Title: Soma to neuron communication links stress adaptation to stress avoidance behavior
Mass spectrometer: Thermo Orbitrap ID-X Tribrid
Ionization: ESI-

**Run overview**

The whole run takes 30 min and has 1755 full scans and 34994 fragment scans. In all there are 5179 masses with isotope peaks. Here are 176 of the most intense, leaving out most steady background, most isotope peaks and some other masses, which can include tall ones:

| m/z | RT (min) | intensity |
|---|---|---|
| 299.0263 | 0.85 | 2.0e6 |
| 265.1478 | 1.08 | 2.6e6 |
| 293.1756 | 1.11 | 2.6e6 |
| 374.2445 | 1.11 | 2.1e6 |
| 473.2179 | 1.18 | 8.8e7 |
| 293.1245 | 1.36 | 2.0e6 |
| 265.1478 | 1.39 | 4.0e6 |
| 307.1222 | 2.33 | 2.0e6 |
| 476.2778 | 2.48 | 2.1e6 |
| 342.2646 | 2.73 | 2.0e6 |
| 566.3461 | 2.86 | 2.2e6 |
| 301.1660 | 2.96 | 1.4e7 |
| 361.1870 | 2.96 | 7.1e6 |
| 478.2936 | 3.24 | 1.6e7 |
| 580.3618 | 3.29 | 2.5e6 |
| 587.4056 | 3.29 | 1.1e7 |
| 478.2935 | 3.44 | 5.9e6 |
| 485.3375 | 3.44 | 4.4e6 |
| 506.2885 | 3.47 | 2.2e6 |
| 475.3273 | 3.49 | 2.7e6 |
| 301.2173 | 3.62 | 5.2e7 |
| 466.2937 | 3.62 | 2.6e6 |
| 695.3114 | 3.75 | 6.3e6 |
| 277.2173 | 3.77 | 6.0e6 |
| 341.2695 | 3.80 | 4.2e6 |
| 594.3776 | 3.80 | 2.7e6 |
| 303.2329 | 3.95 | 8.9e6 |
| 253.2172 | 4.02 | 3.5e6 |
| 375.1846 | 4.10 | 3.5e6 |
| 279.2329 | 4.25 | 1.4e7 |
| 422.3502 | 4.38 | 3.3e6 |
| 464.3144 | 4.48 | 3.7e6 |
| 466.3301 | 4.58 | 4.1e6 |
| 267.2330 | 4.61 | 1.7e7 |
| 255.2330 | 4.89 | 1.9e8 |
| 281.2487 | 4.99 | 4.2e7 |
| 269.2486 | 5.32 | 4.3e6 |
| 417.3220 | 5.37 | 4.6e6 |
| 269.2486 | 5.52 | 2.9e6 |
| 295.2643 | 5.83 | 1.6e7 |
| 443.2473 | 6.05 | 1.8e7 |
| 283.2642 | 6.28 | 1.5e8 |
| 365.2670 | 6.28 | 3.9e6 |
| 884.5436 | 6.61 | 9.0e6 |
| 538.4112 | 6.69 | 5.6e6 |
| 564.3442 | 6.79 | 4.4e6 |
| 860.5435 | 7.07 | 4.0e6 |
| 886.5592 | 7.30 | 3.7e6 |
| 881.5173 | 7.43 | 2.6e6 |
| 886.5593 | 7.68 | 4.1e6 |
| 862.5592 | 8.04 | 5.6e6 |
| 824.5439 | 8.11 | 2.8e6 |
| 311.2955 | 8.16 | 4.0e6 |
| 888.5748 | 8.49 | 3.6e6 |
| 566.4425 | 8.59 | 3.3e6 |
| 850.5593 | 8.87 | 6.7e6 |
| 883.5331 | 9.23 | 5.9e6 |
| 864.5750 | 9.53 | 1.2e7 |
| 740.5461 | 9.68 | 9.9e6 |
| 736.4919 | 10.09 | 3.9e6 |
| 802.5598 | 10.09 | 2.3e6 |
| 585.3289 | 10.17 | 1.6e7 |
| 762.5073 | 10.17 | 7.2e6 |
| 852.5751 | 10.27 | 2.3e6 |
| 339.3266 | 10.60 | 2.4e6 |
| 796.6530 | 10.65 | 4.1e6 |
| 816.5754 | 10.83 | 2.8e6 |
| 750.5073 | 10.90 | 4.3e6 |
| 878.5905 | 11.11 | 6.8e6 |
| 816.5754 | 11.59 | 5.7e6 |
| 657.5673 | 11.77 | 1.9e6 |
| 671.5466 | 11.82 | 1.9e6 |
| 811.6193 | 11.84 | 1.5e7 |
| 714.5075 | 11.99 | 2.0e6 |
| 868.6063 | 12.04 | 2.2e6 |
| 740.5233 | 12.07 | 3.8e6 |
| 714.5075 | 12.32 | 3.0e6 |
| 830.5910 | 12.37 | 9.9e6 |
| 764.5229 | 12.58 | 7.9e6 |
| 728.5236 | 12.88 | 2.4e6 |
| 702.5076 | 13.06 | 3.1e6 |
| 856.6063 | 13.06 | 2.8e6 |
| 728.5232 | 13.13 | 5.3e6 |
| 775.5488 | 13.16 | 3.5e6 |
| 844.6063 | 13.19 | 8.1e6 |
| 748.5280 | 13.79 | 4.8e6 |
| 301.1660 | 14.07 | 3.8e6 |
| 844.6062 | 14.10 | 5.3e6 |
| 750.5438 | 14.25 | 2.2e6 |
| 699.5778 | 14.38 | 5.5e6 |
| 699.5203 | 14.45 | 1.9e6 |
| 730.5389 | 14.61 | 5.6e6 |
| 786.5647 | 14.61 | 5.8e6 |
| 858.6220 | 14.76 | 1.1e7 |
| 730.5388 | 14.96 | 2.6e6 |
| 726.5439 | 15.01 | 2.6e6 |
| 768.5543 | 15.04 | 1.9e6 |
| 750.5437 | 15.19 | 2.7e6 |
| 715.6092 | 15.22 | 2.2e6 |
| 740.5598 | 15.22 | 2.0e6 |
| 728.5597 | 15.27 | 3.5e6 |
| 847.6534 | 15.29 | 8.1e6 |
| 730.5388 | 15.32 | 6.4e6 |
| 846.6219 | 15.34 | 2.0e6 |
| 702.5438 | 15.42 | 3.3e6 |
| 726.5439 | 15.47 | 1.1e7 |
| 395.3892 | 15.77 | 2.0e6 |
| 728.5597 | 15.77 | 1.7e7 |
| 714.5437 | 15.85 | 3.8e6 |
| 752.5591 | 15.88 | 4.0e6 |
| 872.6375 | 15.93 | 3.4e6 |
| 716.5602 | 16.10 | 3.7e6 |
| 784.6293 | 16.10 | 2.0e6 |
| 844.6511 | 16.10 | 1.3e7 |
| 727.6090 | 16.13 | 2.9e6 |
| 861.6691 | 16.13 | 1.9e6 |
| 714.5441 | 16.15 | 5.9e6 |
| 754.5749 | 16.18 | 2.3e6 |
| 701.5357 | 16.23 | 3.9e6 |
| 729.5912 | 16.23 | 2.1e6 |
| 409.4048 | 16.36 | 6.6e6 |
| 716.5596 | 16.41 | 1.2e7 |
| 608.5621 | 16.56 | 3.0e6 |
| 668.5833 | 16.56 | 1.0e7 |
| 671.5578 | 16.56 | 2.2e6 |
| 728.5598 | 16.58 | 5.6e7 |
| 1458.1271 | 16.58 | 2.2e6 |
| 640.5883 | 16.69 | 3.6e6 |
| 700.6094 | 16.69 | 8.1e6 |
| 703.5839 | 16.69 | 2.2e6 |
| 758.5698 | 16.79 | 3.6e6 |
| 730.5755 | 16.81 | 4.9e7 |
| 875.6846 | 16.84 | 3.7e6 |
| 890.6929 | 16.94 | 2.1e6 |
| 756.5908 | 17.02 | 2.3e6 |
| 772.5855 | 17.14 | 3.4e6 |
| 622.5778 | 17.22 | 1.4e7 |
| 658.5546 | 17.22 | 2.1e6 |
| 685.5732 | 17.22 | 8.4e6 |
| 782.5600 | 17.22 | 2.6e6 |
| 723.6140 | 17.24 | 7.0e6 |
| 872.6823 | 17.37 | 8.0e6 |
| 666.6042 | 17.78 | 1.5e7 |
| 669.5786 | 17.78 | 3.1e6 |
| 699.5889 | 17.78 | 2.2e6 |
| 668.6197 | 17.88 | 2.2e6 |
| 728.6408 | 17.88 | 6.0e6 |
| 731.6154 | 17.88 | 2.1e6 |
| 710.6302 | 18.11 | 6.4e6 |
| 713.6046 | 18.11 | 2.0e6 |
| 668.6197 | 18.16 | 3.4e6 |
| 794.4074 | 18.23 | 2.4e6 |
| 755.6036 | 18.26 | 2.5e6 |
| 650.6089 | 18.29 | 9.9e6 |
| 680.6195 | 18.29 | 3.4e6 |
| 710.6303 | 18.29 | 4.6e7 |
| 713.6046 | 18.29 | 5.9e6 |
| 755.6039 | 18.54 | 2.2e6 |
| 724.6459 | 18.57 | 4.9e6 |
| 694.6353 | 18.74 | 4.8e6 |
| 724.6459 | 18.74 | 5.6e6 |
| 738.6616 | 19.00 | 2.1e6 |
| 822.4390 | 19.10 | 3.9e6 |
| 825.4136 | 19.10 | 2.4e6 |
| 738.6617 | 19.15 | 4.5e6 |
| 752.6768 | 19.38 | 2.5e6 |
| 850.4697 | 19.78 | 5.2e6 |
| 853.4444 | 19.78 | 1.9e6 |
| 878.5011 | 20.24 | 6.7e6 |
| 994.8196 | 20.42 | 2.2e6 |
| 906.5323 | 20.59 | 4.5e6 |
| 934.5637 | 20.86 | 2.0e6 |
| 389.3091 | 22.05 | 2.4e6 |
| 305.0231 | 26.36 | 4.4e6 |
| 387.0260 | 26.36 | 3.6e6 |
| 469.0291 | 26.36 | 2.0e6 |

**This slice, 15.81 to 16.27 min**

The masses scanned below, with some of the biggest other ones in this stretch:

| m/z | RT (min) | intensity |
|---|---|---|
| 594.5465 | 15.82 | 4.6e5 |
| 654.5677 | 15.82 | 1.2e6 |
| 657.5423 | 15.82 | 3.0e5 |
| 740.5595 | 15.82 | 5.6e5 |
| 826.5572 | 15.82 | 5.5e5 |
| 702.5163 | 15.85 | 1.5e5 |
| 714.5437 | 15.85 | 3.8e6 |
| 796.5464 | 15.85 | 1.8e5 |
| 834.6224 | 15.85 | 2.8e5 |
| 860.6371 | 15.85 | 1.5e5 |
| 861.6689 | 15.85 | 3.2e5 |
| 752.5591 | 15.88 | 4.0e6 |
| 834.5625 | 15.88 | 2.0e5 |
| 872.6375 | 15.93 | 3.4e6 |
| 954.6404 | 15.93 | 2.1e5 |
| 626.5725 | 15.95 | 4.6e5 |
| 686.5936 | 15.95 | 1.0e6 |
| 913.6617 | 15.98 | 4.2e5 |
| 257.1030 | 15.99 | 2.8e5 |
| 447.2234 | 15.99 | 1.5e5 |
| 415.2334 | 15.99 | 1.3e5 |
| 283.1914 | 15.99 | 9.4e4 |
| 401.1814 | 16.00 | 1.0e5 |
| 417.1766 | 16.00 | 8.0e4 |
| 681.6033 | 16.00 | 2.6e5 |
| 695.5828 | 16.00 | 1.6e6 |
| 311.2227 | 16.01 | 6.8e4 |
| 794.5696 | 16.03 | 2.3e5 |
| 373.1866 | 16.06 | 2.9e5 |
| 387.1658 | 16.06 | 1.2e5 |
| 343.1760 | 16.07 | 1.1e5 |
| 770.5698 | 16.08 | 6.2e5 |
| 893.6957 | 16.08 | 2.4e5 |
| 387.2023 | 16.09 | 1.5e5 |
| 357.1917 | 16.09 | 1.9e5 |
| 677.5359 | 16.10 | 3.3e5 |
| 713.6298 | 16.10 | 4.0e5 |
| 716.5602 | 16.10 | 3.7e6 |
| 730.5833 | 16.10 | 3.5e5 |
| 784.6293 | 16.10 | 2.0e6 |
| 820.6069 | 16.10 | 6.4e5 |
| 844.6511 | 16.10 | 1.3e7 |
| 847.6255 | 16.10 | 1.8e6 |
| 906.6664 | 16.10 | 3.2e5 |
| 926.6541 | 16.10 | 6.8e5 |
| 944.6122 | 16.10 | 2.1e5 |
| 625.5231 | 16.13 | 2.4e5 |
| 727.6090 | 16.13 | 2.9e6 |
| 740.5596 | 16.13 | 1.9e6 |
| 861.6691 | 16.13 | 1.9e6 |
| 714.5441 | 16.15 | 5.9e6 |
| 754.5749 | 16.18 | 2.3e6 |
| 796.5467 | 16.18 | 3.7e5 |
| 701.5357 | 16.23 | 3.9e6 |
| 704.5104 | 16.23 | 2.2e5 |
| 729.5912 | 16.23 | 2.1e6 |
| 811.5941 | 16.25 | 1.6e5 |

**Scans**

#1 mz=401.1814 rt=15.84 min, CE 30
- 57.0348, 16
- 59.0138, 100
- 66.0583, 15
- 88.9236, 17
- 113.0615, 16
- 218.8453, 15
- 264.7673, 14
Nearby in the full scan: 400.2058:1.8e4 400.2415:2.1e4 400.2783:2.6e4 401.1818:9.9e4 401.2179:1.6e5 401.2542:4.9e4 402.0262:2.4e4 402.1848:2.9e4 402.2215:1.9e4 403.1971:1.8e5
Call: Composition C19H29O9-; not identified further.
Peak formulas, by exact mass: 57.0348 C3H5O- | 59.0138 C2H3O2- | 113.0615 C6H9O2-

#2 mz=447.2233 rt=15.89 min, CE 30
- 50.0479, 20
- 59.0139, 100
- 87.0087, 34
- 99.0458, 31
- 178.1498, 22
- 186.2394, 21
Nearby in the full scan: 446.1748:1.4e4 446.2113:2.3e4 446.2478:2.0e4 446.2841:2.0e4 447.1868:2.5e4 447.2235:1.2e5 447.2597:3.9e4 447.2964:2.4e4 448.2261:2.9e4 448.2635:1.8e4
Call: Composition C21H35O10-; not identified further.
Peak formulas, by exact mass: 59.0139 C2H3O2- | 87.0087 C3H3O3- | 99.0458 C5H7O2-

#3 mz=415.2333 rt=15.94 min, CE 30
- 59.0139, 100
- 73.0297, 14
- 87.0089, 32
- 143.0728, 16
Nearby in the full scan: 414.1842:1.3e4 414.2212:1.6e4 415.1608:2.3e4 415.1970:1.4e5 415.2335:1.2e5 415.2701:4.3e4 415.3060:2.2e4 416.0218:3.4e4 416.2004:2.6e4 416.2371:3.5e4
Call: Composition C21H35O8-; not identified further.
Peak formulas, by exact mass: 59.0139 C2H3O2- | 73.0297 C3H5O2- | 87.0089 C3H3O3-

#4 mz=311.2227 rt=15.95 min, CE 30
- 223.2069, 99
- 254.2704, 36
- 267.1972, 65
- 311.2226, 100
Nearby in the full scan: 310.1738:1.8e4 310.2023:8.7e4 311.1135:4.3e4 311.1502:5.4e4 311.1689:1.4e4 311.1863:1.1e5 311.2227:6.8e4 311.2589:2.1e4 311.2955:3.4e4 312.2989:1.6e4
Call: Composition C18H31O4-; not identified further.
Peak formulas, by exact mass: 223.2069 C15H27O- (loss of C3H4O3) | 267.1972 C16H27O3- (loss of C2H4O) | 311.2226 precursor

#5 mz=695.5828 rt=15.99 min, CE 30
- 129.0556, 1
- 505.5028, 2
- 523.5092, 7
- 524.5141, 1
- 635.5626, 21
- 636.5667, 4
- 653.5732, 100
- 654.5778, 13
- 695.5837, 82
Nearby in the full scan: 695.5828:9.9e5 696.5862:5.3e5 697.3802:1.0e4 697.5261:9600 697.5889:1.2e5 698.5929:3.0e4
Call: Composition C42H79O7-; not identified further.
Peak formulas, by exact mass: 523.5092 C34H67O3- | 635.5626 C40H75O5- (loss of C2H4O2) | 653.5732 C40H77O6- (loss of C2H2O) | 695.5837 precursor

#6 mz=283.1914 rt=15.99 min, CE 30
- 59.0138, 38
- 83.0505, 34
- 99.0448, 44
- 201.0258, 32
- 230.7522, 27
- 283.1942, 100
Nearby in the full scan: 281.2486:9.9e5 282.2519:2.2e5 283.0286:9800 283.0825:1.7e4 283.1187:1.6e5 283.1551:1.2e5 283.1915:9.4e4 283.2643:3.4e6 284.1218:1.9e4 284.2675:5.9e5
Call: Composition C16H27O4-; not identified further.
Peak formulas, by exact mass: 59.0138 C2H3O2- | 83.0505 C5H7O- | 99.0448 C5H7O2- | 283.1942 precursor

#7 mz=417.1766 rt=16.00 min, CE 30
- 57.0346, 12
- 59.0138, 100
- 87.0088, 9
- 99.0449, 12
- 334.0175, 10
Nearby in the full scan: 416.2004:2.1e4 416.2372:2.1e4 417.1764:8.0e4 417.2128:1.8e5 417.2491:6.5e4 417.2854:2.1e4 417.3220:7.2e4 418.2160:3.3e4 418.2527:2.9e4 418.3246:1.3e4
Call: Composition C19H29O10-; not identified further.
Peak formulas, by exact mass: 57.0346 C3H5O- | 59.0138 C2H3O2- | 87.0088 C3H3O3- | 99.0449 C5H7O2-

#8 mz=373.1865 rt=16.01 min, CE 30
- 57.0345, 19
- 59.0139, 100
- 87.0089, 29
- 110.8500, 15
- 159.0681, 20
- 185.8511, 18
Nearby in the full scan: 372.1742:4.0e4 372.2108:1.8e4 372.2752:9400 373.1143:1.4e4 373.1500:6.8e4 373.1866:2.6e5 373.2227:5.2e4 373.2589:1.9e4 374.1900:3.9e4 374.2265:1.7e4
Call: Composition C18H29O8-; not identified further.
Peak formulas, by exact mass: 57.0345 C3H5O- | 59.0139 C2H3O2- | 87.0089 C3H3O3-

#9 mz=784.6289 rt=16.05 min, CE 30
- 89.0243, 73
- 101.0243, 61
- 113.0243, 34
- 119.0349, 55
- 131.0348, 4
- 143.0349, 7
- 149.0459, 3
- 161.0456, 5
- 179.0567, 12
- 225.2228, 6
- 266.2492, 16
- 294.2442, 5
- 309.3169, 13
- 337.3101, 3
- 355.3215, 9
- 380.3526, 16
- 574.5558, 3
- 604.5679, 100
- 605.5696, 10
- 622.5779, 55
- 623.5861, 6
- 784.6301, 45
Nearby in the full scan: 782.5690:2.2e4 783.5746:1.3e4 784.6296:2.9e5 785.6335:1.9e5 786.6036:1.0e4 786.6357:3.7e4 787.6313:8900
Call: [M-H]- of HexCer 39:1;O3, C45H87NO9.
Peak formulas, by exact mass: 89.0243 C3H5O3- | 101.0243 C4H5O3- | 113.0243 C5H5O3- | 119.0349 C4H7O4- | 131.0348 C5H7O4- | 143.0349 C6H7O4- | 161.0456 C6H9O5- | 179.0567 C6H11O6- | 225.2228 C15H29O- | 266.2492 C17H32NO- | 294.2442 C18H32NO2- | 309.3169 C21H41O- | 355.3215 C22H43O3- | 380.3526 C24H46NO2- | 604.5679 C39H74NO3- | 622.5779 C39H76NO4- | 784.6301 precursor

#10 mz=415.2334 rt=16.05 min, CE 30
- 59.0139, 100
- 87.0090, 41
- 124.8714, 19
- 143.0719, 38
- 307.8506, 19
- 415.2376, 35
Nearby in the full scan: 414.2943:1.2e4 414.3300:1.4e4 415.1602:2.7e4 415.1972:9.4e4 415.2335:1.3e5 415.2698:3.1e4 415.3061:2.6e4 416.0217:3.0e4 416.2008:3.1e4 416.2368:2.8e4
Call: Composition C21H35O8-; not identified further.
Peak formulas, by exact mass: 59.0139 C2H3O2- | 87.0090 C3H3O3- | 143.0719 C7H11O3- | 415.2376 precursor

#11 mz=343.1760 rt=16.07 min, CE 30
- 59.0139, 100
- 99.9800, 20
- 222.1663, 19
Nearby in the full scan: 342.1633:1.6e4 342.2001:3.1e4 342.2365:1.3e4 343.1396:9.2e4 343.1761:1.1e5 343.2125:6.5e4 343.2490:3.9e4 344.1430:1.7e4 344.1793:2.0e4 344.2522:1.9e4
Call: Composition C17H27O7-; not identified further.
Peak formulas, by exact mass: 59.0139 C2H3O2- | 99.9800 C3O4-•

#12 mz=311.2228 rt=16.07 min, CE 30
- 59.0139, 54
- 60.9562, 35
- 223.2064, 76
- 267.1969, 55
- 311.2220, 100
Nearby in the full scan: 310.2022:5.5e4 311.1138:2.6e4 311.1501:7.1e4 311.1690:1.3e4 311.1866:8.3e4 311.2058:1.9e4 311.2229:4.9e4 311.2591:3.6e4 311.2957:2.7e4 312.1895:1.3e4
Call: Composition C18H31O4-; not identified further.
Peak formulas, by exact mass: 59.0139 C2H3O2- | 223.2064 C15H27O- (loss of C3H4O3) | 267.1969 C16H27O3- (loss of C2H4O) | 311.2220 precursor

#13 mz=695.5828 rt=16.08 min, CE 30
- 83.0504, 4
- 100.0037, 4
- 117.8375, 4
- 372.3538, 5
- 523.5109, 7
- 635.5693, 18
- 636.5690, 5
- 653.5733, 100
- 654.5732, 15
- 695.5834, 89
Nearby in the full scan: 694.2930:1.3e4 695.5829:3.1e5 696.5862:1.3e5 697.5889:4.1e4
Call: Ion C42H79O7-, likely [M-H]- of C42H80O7; structure open.
Peak formulas, by exact mass: 83.0504 C5H7O- | 523.5109 C34H67O3- | 653.5733 C40H77O6- (loss of C2H2O) | 695.5834 precursor

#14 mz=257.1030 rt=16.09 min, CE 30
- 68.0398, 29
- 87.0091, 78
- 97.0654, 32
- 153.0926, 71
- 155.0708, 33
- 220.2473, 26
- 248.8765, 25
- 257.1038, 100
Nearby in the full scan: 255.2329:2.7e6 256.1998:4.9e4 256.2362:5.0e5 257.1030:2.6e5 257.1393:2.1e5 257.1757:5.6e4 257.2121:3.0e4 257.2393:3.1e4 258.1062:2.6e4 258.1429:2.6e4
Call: Composition C12H17O6-; not identified further.
Peak formulas, by exact mass: 87.0091 C3H3O3- | 97.0654 C6H9O- | 153.0926 C9H13O2- | 155.0708 C8H11O3- | 257.1038 precursor

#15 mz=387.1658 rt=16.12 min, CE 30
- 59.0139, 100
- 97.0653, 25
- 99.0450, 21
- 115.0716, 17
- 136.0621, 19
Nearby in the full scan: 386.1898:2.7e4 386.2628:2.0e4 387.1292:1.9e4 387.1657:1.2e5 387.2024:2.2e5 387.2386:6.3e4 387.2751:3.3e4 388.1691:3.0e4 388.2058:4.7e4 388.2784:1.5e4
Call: Composition C18H27O9-; not identified further.
Peak formulas, by exact mass: 59.0139 C2H3O2- | 97.0653 C6H9O- | 99.0450 C5H7O2-

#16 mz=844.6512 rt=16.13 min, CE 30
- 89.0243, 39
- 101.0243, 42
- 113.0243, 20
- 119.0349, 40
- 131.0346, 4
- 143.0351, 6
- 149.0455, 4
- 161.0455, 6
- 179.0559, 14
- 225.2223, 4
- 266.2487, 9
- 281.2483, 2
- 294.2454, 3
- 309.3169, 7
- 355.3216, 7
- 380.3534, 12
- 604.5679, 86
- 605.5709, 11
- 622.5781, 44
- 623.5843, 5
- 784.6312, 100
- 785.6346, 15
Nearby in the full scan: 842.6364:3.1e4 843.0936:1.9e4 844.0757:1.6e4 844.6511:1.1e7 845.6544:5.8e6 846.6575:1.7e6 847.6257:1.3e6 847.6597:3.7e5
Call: Ion C47H90NO11-, likely [M+CH3COO]- of C45H87NO9; structure open.
Peak formulas, by exact mass: 89.0243 C3H5O3- | 101.0243 C4H5O3- | 113.0243 C5H5O3- | 119.0349 C4H7O4- | 131.0346 C5H7O4- | 143.0351 C6H7O4- | 161.0455 C6H9O5- | 179.0559 C6H11O6- | 266.2487 C17H32NO- | 309.3169 C21H41O- | 355.3216 C22H43O3- | 380.3534 C24H46NO2- | 604.5679 C39H74NO3- | 622.5781 C39H76NO4- | 784.6312 C45H86NO9- (loss of C2H4O2)

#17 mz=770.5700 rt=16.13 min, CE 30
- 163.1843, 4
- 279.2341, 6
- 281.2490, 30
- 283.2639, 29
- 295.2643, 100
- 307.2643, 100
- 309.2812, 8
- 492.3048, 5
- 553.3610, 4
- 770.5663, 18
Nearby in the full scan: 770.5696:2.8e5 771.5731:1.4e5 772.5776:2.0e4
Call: Ion C43H81NO8P-, likely [M-H]- of C43H82NO8P; structure open. Likely class: Glycerophospholipids.
Peak formulas, by exact mass: 281.2490 C18H33O2- | 283.2639 C18H35O2- | 295.2643 C19H35O2- | 307.2643 C20H35O2- | 770.5663 precursor

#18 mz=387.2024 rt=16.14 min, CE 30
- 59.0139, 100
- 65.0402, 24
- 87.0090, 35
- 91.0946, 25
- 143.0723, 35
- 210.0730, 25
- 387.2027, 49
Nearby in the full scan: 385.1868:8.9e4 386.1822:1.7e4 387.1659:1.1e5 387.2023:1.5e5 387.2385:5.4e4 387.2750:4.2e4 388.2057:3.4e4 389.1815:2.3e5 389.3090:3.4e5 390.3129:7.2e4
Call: Composition C19H31O8-; not identified further.
Peak formulas, by exact mass: 59.0139 C2H3O2- | 65.0402 C5H5- | 87.0090 C3H3O3- | 143.0723 C7H11O3- | 387.2027 precursor

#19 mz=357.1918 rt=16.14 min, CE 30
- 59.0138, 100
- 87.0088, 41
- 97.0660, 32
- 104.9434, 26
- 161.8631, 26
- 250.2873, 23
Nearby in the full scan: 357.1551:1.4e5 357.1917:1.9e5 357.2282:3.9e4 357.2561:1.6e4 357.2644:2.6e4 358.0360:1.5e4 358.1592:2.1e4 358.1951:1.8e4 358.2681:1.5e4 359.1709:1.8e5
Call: Composition C18H29O7-; not identified further.
Peak formulas, by exact mass: 59.0138 C2H3O2- | 87.0088 C3H3O3- | 97.0660 C6H9O-

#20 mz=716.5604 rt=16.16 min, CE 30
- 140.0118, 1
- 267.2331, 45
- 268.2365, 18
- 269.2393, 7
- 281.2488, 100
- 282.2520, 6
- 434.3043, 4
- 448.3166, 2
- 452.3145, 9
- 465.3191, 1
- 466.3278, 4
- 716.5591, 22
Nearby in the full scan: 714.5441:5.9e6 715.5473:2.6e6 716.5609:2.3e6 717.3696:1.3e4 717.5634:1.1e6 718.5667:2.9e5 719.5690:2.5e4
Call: Ion C40H79NO7P-, likely [M-H]- of C40H80NO7P; structure open. Likely class: Glycerophospholipids.
Peak formulas, by exact mass: 267.2331 C17H31O2- | 281.2488 C18H33O2- | 434.3043 C22H45NO5P- | 452.3145 C22H47NO6P- | 716.5591 precursor

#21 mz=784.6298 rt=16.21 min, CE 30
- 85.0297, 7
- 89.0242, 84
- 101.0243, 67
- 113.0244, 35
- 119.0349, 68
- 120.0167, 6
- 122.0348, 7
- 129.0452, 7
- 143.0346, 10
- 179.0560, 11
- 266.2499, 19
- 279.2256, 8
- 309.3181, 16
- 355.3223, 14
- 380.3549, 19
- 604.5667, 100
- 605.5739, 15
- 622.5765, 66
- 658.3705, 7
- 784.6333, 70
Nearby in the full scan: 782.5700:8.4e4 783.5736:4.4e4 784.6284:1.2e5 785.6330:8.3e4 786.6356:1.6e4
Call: Elutes with scan 16, and together they fit one molecule, C45H87NO9, as [M+CH3COO]- there and [M-H]- here. [M-H]- of HexCer 39:1;O3, C45H87NO9.
Peak formulas, by exact mass: 85.0297 C4H5O2- | 89.0242 C3H5O3- | 101.0243 C4H5O3- | 113.0244 C5H5O3- | 119.0349 C4H7O4- | 143.0346 C6H7O4- | 179.0560 C6H11O6- | 266.2499 C17H32NO- | 355.3223 C22H43O3- | 604.5667 C39H74NO3- | 622.5765 C39H76NO4- | 784.6333 precursor

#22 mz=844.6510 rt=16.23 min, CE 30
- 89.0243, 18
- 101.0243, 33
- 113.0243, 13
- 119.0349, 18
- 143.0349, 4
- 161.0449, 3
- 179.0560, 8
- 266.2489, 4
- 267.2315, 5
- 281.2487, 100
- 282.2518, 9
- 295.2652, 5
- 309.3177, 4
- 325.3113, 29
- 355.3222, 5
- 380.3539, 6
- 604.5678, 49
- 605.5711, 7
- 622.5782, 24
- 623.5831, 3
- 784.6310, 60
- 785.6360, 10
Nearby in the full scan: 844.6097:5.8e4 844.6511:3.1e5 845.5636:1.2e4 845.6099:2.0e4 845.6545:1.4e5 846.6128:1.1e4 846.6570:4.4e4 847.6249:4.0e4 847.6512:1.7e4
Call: Ion C47H90NO11-, likely [M+CH3COO]- of C45H87NO9; structure open.
Peak formulas, by exact mass: 89.0243 C3H5O3- | 101.0243 C4H5O3- | 113.0243 C5H5O3- | 119.0349 C4H7O4- | 179.0560 C6H11O6- | 266.2489 C17H32NO- | 281.2487 C18H33O2- | 295.2652 C19H35O2- | 325.3113 C21H41O2- | 355.3222 C22H43O3- | 380.3539 C24H46NO2- | 604.5678 C39H74NO3- | 622.5782 C39H76NO4- | 784.6310 C45H86NO9- (loss of C2H4O2)

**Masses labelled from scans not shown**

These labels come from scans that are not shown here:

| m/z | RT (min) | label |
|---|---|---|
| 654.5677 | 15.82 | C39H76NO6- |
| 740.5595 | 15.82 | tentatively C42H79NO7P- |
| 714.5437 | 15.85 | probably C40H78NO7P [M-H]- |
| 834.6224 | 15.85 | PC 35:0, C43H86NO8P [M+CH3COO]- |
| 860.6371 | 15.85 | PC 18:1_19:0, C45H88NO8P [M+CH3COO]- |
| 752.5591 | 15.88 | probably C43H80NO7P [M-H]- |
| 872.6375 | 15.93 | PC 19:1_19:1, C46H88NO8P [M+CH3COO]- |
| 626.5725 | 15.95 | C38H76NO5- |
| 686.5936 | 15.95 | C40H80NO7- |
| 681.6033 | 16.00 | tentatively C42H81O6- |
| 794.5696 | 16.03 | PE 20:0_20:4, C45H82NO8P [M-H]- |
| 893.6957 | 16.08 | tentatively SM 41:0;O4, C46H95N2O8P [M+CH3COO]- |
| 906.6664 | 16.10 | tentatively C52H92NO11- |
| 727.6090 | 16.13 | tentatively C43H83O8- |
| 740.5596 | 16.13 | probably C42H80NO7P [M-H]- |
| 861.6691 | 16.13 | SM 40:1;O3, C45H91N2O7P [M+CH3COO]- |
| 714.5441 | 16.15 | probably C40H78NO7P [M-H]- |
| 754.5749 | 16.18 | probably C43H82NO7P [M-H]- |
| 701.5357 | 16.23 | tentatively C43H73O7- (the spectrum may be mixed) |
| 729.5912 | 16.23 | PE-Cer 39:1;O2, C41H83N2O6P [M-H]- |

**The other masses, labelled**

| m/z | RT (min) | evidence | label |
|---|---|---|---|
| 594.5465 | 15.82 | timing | probably [M-H]- of the molecule that gives 654.5677 (C37H73NO4) |
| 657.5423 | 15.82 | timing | probably [M+NO3]- of the molecule that gives 654.5677 (C37H73NO4) |
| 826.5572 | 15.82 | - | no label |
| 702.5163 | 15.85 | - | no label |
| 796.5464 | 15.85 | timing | probably [M-H+CH3COONa]- of the molecule that gives 714.5437 (C40H78NO7P) |
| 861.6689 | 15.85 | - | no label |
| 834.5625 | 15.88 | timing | probably [M-H+CH3COONa]- of the molecule that gives 752.5591 (C43H80NO7P) |
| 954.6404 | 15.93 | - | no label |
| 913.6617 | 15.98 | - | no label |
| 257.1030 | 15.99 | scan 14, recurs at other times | C12H17O6- (perhaps background, or a peak's tail) |
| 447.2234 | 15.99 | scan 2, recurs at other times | C21H35O10- (perhaps background, or a peak's tail) |
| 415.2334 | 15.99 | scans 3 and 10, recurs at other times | C21H35O8- (perhaps background, or a peak's tail) |
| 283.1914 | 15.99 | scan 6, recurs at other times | C16H27O4- (perhaps background, or a peak's tail) |
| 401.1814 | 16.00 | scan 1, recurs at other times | C19H29O9- (perhaps background, or a peak's tail) |
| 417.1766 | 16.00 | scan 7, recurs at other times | C19H29O10- (perhaps background, or a peak's tail) |
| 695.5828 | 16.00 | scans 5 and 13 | probably C42H80O7 [M-H]- |
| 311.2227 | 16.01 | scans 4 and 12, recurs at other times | C18H31O4- (perhaps background, or a peak's tail) |
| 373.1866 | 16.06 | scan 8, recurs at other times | C18H29O8- (perhaps background, or a peak's tail) |
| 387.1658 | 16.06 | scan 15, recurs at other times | C18H27O9- (perhaps background, or a peak's tail) |
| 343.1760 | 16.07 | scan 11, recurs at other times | C17H27O7- (perhaps background, or a peak's tail) |
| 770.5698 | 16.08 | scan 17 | probably C43H82NO8P [M-H]- |
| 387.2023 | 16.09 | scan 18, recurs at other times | C19H31O8- (perhaps background, or a peak's tail) |
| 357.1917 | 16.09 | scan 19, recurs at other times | C18H29O7- (perhaps background, or a peak's tail) |
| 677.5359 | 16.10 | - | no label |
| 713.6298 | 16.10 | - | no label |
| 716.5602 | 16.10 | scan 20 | probably C40H80NO7P [M-H]- |
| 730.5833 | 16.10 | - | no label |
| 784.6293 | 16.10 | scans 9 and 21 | HexCer 39:1;O3, C45H87NO9 [M-H]- |
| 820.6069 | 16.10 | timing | probably [M+Cl]- of the molecule that gives 784.6293 (HexCer 39:1;O3) |
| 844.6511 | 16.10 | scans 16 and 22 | probably C45H87NO9 [M+CH3COO]- |
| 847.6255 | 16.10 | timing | probably [M+NO3]- of the molecule that gives 784.6293 (HexCer 39:1;O3) |
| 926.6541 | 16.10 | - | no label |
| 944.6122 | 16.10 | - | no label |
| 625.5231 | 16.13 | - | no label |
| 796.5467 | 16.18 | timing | probably [M-H+CH3COONa]- of the molecule that gives 714.5441 (C40H78NO7P) |
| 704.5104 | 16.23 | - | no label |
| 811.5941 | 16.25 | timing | probably [M-H+CH3COONa]- of the molecule that gives 729.5912 (PE-Cer 39:1;O2) |

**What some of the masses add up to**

- At 15.82 min, 3 masses probably come from one molecule, C37H73NO4: 654.5677 [M+CH3COO]-, 594.5465 [M-H]- and 657.5423 [M+NO3]-.
- At 15.85 min, 2 masses probably come from one molecule, C40H78NO7P: 714.5437 [M-H]- and 796.5464 [M-H+CH3COONa]-.
- At 15.88 min, 2 masses probably come from one molecule, C43H80NO7P: 752.5591 [M-H]- and 834.5625 [M-H+CH3COONa]-.
- At 16.10 min, 3 masses probably come from one molecule, HexCer 39:1;O3 (C45H87NO9): 784.6293 [M-H]-, 820.6069 [M+Cl]- and 847.6255 [M+NO3]-.
- At 16.15 min, 2 masses probably come from one molecule, C40H78NO7P: 714.5441 [M-H]- and 796.5467 [M-H+CH3COONa]-.
- At 16.23 min, 2 masses probably come from one molecule, PE-Cer 39:1;O2 (C41H83N2O6P): 729.5912 [M-H]- and 811.5941 [M-H+CH3COONa]-.